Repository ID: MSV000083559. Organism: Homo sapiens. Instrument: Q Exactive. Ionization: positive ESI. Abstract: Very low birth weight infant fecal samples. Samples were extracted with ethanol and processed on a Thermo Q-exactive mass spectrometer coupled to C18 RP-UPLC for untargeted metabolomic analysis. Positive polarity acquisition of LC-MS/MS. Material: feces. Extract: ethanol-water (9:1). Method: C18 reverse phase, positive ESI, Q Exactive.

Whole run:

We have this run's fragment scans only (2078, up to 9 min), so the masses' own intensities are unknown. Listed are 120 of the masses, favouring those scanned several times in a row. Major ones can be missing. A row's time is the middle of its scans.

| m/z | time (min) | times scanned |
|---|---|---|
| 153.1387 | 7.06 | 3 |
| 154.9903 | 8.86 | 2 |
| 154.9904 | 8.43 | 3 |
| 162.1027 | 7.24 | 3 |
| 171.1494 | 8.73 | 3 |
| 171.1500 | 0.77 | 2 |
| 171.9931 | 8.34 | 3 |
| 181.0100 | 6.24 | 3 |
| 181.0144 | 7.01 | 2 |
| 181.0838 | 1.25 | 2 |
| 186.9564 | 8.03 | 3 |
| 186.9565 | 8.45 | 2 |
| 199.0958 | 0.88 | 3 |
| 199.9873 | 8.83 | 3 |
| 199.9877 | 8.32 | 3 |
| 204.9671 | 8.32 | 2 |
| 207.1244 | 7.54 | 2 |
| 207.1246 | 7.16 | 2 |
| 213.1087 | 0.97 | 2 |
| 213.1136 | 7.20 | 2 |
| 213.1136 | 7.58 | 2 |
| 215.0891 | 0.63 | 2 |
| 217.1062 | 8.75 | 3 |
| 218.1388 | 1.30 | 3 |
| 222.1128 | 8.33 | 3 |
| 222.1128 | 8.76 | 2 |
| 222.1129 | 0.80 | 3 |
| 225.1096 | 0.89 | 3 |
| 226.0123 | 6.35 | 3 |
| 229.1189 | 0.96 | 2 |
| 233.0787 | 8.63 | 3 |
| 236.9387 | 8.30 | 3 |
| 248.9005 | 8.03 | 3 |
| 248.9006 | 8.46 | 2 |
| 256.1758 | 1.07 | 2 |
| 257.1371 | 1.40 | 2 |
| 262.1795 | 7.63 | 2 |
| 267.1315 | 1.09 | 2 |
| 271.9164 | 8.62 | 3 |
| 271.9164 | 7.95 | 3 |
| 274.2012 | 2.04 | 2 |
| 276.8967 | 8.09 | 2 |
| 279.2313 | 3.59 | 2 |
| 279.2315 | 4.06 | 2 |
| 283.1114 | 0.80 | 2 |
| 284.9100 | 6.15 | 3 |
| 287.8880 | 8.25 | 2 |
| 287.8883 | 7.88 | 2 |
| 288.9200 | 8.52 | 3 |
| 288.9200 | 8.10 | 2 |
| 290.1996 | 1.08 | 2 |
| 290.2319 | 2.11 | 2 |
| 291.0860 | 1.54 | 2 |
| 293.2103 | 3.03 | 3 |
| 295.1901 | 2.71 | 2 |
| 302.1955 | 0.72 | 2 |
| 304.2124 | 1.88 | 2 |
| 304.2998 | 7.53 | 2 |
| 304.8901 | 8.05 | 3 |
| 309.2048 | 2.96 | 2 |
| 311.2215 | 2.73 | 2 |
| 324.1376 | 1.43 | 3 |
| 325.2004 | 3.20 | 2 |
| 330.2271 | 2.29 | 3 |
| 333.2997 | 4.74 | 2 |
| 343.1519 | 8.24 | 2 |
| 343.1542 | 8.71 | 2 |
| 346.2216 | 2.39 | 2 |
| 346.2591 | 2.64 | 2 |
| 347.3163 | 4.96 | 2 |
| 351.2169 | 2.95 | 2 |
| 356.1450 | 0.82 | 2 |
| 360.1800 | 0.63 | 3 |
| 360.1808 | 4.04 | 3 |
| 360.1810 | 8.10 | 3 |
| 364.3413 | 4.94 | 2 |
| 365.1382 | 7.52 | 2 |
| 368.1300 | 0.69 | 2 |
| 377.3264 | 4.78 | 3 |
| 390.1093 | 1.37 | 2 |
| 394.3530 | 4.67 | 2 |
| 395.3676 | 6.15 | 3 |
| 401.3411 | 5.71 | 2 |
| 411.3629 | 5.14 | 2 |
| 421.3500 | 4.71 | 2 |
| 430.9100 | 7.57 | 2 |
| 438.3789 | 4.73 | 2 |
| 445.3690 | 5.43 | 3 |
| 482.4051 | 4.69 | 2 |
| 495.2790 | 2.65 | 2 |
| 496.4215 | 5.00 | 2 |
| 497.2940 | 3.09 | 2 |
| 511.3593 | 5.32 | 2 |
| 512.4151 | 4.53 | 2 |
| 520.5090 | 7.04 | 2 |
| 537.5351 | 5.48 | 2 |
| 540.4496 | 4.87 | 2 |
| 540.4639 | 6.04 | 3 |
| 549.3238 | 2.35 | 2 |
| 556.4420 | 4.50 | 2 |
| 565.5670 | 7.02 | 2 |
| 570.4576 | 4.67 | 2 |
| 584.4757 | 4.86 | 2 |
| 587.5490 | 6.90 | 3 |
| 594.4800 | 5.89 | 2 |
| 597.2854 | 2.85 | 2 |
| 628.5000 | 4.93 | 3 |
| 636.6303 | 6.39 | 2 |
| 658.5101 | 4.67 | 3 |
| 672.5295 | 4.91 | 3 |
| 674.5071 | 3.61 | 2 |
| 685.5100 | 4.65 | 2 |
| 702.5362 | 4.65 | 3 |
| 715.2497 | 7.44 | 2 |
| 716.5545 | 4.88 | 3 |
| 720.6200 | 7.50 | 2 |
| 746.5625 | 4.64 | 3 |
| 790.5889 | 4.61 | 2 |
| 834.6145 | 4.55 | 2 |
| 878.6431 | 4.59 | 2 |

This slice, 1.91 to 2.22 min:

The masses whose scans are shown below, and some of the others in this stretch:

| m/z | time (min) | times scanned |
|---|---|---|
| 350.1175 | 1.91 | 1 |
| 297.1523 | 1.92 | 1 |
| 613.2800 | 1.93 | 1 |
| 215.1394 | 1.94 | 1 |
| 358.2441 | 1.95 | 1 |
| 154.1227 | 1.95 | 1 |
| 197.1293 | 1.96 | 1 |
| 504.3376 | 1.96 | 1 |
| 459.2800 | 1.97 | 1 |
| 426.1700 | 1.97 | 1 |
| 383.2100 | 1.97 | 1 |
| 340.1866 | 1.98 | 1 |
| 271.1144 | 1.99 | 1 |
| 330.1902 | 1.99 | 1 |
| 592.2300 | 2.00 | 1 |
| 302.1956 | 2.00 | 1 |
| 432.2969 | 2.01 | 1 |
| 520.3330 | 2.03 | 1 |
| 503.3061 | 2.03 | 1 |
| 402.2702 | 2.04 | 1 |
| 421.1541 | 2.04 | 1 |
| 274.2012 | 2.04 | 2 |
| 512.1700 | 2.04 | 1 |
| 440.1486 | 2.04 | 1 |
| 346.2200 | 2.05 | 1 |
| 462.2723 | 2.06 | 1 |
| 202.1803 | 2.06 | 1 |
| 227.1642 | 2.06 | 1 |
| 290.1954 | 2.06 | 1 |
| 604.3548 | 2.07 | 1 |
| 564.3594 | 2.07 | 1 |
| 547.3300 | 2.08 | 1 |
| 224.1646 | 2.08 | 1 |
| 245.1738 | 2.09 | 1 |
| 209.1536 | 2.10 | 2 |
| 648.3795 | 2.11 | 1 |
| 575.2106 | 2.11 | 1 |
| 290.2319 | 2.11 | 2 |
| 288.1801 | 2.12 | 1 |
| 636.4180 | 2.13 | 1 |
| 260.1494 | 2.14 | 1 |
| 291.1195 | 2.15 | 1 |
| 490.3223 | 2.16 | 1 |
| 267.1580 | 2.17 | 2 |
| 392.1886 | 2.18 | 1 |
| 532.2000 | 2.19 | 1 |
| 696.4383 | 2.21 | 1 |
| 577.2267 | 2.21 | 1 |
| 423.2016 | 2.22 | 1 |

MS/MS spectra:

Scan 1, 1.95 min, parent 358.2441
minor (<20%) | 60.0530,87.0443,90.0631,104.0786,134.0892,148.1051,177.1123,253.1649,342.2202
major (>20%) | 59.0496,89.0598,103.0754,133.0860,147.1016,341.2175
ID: Likely COCCOCCOCCOCCOCCOCCOCCO (C15H32O8, [M+NH4]+). (p = 0.75). Likely class: Organooxygen compounds.
Possible structures for C15H32O8 [M+NH4]+ (probability):
0.75 COCCOCCOCCOCCOCCOCCOCCO
0.25 something else

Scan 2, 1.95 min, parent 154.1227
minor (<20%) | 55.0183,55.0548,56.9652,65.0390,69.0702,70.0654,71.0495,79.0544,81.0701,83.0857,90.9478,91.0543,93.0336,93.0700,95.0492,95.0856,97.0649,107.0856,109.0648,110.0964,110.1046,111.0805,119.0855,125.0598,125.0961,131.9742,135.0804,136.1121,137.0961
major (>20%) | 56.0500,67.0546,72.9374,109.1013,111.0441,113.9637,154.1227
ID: Composition C9H16NO+; not identified further. (p = 1.00)

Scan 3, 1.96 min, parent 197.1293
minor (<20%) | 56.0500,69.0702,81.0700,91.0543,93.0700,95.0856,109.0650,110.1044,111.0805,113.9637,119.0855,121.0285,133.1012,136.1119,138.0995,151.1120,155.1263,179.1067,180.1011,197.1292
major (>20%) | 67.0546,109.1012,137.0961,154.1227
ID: Assigned product ions: 154.1227 C9H16NO+, 137.0961 C9H13O+, 119.0855 C9H11+, 109.1012 C8H13+, 67.0546 C5H7+, 56.0500 C3H6N+. Likely formula C10H16N2O2 ([M+H]+, ion C10H17N2O2+). (p = 0.83)

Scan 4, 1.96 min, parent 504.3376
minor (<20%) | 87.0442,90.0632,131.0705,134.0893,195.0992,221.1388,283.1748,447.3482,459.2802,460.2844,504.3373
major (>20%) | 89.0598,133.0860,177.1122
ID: Peaks explained: 133.0860 C6H13O3+, 89.0598 C4H9O2+. [M+NH4]+ of C22H46O11; best candidate, uncertain: CCOCCOCCOCCOCCOCCOCCOCCOCCOCCOCCO. (p = 0.64).
Possible structures for C22H46O11 [M+NH4]+ (probability):
0.64 CCOCCOCCOCCOCCOCCOCCOCCOCCOCCOCCO
0.03 OCCOCCOCCOCCOCCCCOCCOCCOCCOCCOCCO
0.33 something else

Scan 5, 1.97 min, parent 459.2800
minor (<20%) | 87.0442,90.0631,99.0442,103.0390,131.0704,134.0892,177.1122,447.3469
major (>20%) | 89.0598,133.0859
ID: Peaks explained: 133.0859 C6H13O3+, 89.0598 C4H9O2+. Likely decaethylene glycol, OCCOCCOCCOCCOCCOCCOCCOCCOCCOCCO (C20H42O11, [M+H]+). (p = 0.77). Likely class: Organooxygen compounds.
Possible structures for C20H42O11 [M+H]+ (probability):
0.77 decaethylene glycol, OCCOCCOCCOCCOCCOCCOCCOCCOCCOCCO
0.23 something else

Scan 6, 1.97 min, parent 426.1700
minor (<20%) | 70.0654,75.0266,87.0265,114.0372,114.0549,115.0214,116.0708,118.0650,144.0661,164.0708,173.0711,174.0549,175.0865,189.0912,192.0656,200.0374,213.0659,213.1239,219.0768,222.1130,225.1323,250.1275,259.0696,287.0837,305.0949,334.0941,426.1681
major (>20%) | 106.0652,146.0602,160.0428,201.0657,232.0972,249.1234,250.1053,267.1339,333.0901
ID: Assigned product ions: 333.0901 C16H17N2O4S+, 249.1234 C13H17N2O3+, 106.0652 C7H8N+. Ion formula probably C19H28N3O6S+. (p = 0.68)

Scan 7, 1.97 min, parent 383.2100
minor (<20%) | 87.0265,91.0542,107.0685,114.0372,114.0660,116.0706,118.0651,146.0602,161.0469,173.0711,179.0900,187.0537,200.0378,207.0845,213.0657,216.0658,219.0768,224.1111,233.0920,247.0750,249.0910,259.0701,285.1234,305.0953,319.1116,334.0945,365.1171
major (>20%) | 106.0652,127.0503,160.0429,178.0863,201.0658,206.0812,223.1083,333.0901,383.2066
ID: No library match. No confident formula. Low-mass fragments fit 127.0503 C5H7N2O2+, 118.0651 C8H8N+, 116.0706 C5H10NO2+, 106.0652 C7H8N+, 91.0542 C7H7+.

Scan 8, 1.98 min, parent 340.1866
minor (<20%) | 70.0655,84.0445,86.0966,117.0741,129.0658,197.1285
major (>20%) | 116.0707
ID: Fragments: 197.1285 C10H17N2O2+, 116.0707 C5H10NO2+, 86.0966 C5H12N+, 70.0655 C4H8N+. Tentatively CCC(C)C(NC(=O)C1CCC(=O)N1)C(=O)N1CCCC1C(=O)O or a related isomer (C16H25N3O5, [M+H]+). (p = 0.60)

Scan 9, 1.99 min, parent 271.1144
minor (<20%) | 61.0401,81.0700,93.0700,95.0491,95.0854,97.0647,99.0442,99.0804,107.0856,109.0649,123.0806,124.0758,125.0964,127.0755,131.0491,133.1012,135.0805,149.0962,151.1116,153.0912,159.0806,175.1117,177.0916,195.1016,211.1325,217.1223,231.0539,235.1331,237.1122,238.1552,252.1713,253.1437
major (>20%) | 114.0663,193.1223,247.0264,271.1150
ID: Ion formula probably C11H20NaO6+. Another ion of the same compound would help confirm this.

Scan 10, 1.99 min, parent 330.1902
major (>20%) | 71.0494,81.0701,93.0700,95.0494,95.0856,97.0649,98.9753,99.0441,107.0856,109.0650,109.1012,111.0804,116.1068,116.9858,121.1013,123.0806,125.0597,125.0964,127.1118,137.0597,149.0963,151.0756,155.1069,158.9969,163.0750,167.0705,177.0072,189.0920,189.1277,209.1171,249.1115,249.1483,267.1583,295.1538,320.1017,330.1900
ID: Likely calcium adduct ion: CaC11H31N4O3Na+. (p = 0.53)

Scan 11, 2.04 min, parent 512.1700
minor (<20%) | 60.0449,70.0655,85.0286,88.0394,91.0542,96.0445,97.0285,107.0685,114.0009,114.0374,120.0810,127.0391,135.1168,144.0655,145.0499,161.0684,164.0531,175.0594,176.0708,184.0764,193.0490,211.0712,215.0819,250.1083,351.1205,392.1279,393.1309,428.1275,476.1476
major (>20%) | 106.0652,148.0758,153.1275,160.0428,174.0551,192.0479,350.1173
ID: Likely formula C22H29N3O9S ([M+H]+, ion C22H30N3O9S+). (p = 0.94).
Possible structures for C22H29N3O9S [M+H]+ (probability):
0.10 CC1(C)SC2C(NC(=O)C(NC3OC(CO)C(O)C(O)C3O)c3ccccc3)C(=O)N2C1C(=O)O (in silico)
0.90 something else

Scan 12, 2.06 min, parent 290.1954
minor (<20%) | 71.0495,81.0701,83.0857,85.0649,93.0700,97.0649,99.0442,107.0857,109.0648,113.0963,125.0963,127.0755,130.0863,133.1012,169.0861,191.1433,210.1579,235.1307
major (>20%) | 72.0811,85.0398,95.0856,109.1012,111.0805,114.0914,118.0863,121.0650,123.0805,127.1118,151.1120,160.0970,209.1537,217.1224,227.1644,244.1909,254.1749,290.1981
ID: Assigned ions: 209.1537 C13H21O2+, 118.0863 C5H12NO2+, 72.0811 C4H10N+. Likely formula C14H27NO5 ([M+H]+, ion C14H28NO5+). (p = 0.78)

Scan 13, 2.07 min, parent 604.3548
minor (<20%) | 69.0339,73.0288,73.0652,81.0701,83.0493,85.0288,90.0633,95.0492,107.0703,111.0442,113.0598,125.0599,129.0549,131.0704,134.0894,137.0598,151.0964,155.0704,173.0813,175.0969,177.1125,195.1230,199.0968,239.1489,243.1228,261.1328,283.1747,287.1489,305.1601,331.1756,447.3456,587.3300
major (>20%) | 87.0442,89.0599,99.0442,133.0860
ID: Fragments: 155.0704 C8H11O3+, 133.0860 C6H13O3+, 111.0442 C6H7O2+, 99.0442 C5H7O2+, 89.0599 C4H9O2+, 87.0442 C4H7O2+. Likely formula C26H50O14 ([M+NH4]+, ion C26H54NO14+). (p = 0.96)

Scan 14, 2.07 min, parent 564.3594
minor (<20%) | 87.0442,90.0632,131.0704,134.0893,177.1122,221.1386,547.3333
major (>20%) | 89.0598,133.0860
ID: Assigned ions: 177.1122 C8H17O4+, 133.0860 C6H13O3+, 89.0598 C4H9O2+. dodecaethylene glycol, C24H50O13, [M+NH4]+, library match (level 2). SMILES C(COCCOCCO)OCCOCCOCCOCCOCCOCCOCCOCCOCCO

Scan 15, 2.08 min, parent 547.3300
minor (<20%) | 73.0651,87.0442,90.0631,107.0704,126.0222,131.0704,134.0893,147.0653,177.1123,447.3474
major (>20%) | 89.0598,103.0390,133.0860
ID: Comes out with scan 14, and together they fit one molecule, C24H50O13, as [M+NH4]+ there and [M+H]+ here. Assigned product ions: 177.1123 C8H17O4+, 133.0860 C6H13O3+, 103.0390 C4H7O3+, 89.0598 C4H9O2+, 87.0442 C4H7O2+. Likely dodecaethylene glycol, OCCOCCOCCOCCOCCOCCOCCOCCOCCOCCOCCOCCO (C24H50O13, [M+H]+). (p = 0.82). Likely class: Organooxygen compounds.
Possible structures for C24H50O13 [M+H]+ (probability):
0.82 dodecaethylene glycol, OCCOCCOCCOCCOCCOCCOCCOCCOCCOCCOCCOCCO
0.18 something else

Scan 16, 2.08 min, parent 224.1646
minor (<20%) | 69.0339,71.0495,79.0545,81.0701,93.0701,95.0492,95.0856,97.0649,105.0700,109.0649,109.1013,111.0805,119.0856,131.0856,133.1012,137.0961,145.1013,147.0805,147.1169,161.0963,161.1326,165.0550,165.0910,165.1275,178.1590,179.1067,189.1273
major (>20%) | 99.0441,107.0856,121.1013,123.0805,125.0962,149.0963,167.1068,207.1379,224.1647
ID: Peaks explained: 207.1379 C13H19O2+, 149.0963 C10H13O+. Composition C13H22NO2+; not identified further. (p = 0.98)

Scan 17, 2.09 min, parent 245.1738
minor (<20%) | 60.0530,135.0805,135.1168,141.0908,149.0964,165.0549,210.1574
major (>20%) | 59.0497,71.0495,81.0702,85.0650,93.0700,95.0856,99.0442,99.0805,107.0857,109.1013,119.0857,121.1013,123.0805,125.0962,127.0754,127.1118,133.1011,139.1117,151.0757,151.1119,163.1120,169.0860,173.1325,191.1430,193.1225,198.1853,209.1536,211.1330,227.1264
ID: Assigned product ions: 209.1536 C13H21O2+, 151.1119 C10H15O+, 123.0805 C8H11O+, 59.0497 C3H7O+. Likely formula C13H24O4 ([M+H]+, ion C13H25O4+). (p = 0.94)

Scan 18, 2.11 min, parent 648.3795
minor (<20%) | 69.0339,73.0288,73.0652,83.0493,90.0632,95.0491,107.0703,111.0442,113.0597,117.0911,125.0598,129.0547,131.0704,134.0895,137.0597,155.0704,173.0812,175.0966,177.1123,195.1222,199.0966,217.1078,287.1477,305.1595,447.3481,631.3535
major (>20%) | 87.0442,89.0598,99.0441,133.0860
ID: Likely formula C28H54O15 ([M+NH4]+, ion C28H58NO15+). (p = 0.96).
Possible structures for C28H54O15 [M+NH4]+ (probability):
0.14 OCCOCCOCCOCCOCCOCCOC1COC2C(OCCOCCOCCOCCOCCO)COC12 (in silico)
0.86 something else

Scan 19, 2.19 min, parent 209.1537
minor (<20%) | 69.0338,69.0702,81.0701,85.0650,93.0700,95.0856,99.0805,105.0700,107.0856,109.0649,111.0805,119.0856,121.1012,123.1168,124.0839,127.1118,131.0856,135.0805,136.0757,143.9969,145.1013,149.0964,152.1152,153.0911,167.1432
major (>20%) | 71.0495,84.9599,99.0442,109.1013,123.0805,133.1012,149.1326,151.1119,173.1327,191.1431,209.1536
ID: Comes out with scan 17, and together they fit one molecule, C13H24O4, as [M+H]+ there and [M+H-2H2O]+ here. That would make the ion C13H21O2+.

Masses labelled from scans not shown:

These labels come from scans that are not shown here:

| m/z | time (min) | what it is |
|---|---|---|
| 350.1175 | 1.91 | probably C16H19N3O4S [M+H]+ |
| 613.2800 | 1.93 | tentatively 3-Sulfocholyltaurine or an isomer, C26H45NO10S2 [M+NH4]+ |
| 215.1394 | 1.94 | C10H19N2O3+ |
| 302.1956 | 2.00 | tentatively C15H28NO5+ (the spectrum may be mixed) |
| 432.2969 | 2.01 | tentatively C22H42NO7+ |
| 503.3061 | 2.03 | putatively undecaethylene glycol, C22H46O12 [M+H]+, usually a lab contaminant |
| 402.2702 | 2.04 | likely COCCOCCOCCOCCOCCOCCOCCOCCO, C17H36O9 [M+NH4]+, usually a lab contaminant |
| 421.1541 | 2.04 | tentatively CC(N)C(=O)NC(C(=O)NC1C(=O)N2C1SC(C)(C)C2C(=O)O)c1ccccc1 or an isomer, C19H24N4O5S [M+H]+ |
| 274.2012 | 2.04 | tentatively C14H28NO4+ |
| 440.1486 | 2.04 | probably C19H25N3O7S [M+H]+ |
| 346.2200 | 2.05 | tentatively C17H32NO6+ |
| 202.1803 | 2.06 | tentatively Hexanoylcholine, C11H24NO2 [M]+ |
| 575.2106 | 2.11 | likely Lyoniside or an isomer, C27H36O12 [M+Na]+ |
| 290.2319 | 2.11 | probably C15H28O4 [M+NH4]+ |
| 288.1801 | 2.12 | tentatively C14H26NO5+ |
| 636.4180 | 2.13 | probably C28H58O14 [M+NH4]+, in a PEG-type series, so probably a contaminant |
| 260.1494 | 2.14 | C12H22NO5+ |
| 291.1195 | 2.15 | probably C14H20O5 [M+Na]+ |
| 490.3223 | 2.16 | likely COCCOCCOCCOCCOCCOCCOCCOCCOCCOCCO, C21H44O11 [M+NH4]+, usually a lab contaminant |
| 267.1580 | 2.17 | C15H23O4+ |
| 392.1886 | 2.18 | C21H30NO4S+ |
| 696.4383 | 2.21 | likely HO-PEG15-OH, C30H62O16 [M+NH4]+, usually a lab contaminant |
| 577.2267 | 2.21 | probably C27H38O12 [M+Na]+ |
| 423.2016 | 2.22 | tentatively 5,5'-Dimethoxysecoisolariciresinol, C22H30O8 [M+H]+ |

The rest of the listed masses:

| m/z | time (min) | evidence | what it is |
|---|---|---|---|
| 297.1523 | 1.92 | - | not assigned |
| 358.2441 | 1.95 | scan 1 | likely COCCOCCOCCOCCOCCOCCOCCO, C15H32O8 [M+NH4]+, usually a lab contaminant |
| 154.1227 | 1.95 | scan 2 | C9H16NO+ |
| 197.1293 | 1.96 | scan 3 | probably C10H16N2O2 [M+H]+ |
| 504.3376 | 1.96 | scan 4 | tentatively CCOCCOCCOCCOCCOCCOCCOCCOCCOCCOCCO, C22H46O11 [M+NH4]+, usually a lab contaminant |
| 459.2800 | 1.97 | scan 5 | likely decaethylene glycol, C20H42O11 [M+H]+, usually a lab contaminant |
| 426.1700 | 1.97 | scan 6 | tentatively C19H28N3O6S+ |
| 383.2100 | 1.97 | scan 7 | not assigned |
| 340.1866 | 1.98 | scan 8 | tentatively CCC(C)C(NC(=O)C1CCC(=O)N1)C(=O)N1CCCC1C(=O)O or an isomer, C16H25N3O5 [M+H]+ |
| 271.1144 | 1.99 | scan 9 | tentatively C11H20NaO6+ |
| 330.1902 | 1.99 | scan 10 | probably a calcium adduct ion |
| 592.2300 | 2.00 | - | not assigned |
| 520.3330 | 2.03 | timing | probably [M+NH4]+ of the molecule that gives 503.3061 (putatively undecaethylene glycol), usually a lab contaminant |
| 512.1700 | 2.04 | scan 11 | probably C22H29N3O9S [M+H]+ |
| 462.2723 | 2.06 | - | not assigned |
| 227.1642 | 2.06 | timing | probably [M+H-H2O]+ of the molecule that gives 245.1738 (C13H24O4) |
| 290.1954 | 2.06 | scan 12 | probably C14H27NO5 [M+H]+ |
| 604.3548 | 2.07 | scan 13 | probably C26H50O14 [M+NH4]+ |
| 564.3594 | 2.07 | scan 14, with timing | probably [M+NH4]+ of the molecule that gives 547.3300 (likely dodecaethylene glycol), usually a lab contaminant |
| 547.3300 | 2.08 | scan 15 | likely dodecaethylene glycol, C24H50O13 [M+H]+, usually a lab contaminant |
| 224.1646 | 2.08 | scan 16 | C13H22NO2+ |
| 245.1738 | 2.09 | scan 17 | probably C13H24O4 [M+H]+ |
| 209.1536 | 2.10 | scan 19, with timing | probably [M+H-2H2O]+ of the molecule that gives 245.1738 (C13H24O4) |
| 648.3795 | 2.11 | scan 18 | probably C28H54O15 [M+NH4]+ |
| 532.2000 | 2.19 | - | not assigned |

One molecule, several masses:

- At 2.03 min, 2 masses probably come from one molecule, putatively undecaethylene glycol (C22H46O12), usually a lab contaminant: 503.3061 [M+H]+ and 520.3330 [M+NH4]+.
- At 2.08 min, 2 masses probably come from one molecule, likely dodecaethylene glycol (C24H50O13), usually a lab contaminant: 547.3300 [M+H]+ and 564.3594 [M+NH4]+.
- At 2.09 min, 3 masses probably come from one molecule, C13H24O4: 245.1738 [M+H]+, 227.1642 [M+H-H2O]+ and 209.1536 [M+H-2H2O]+.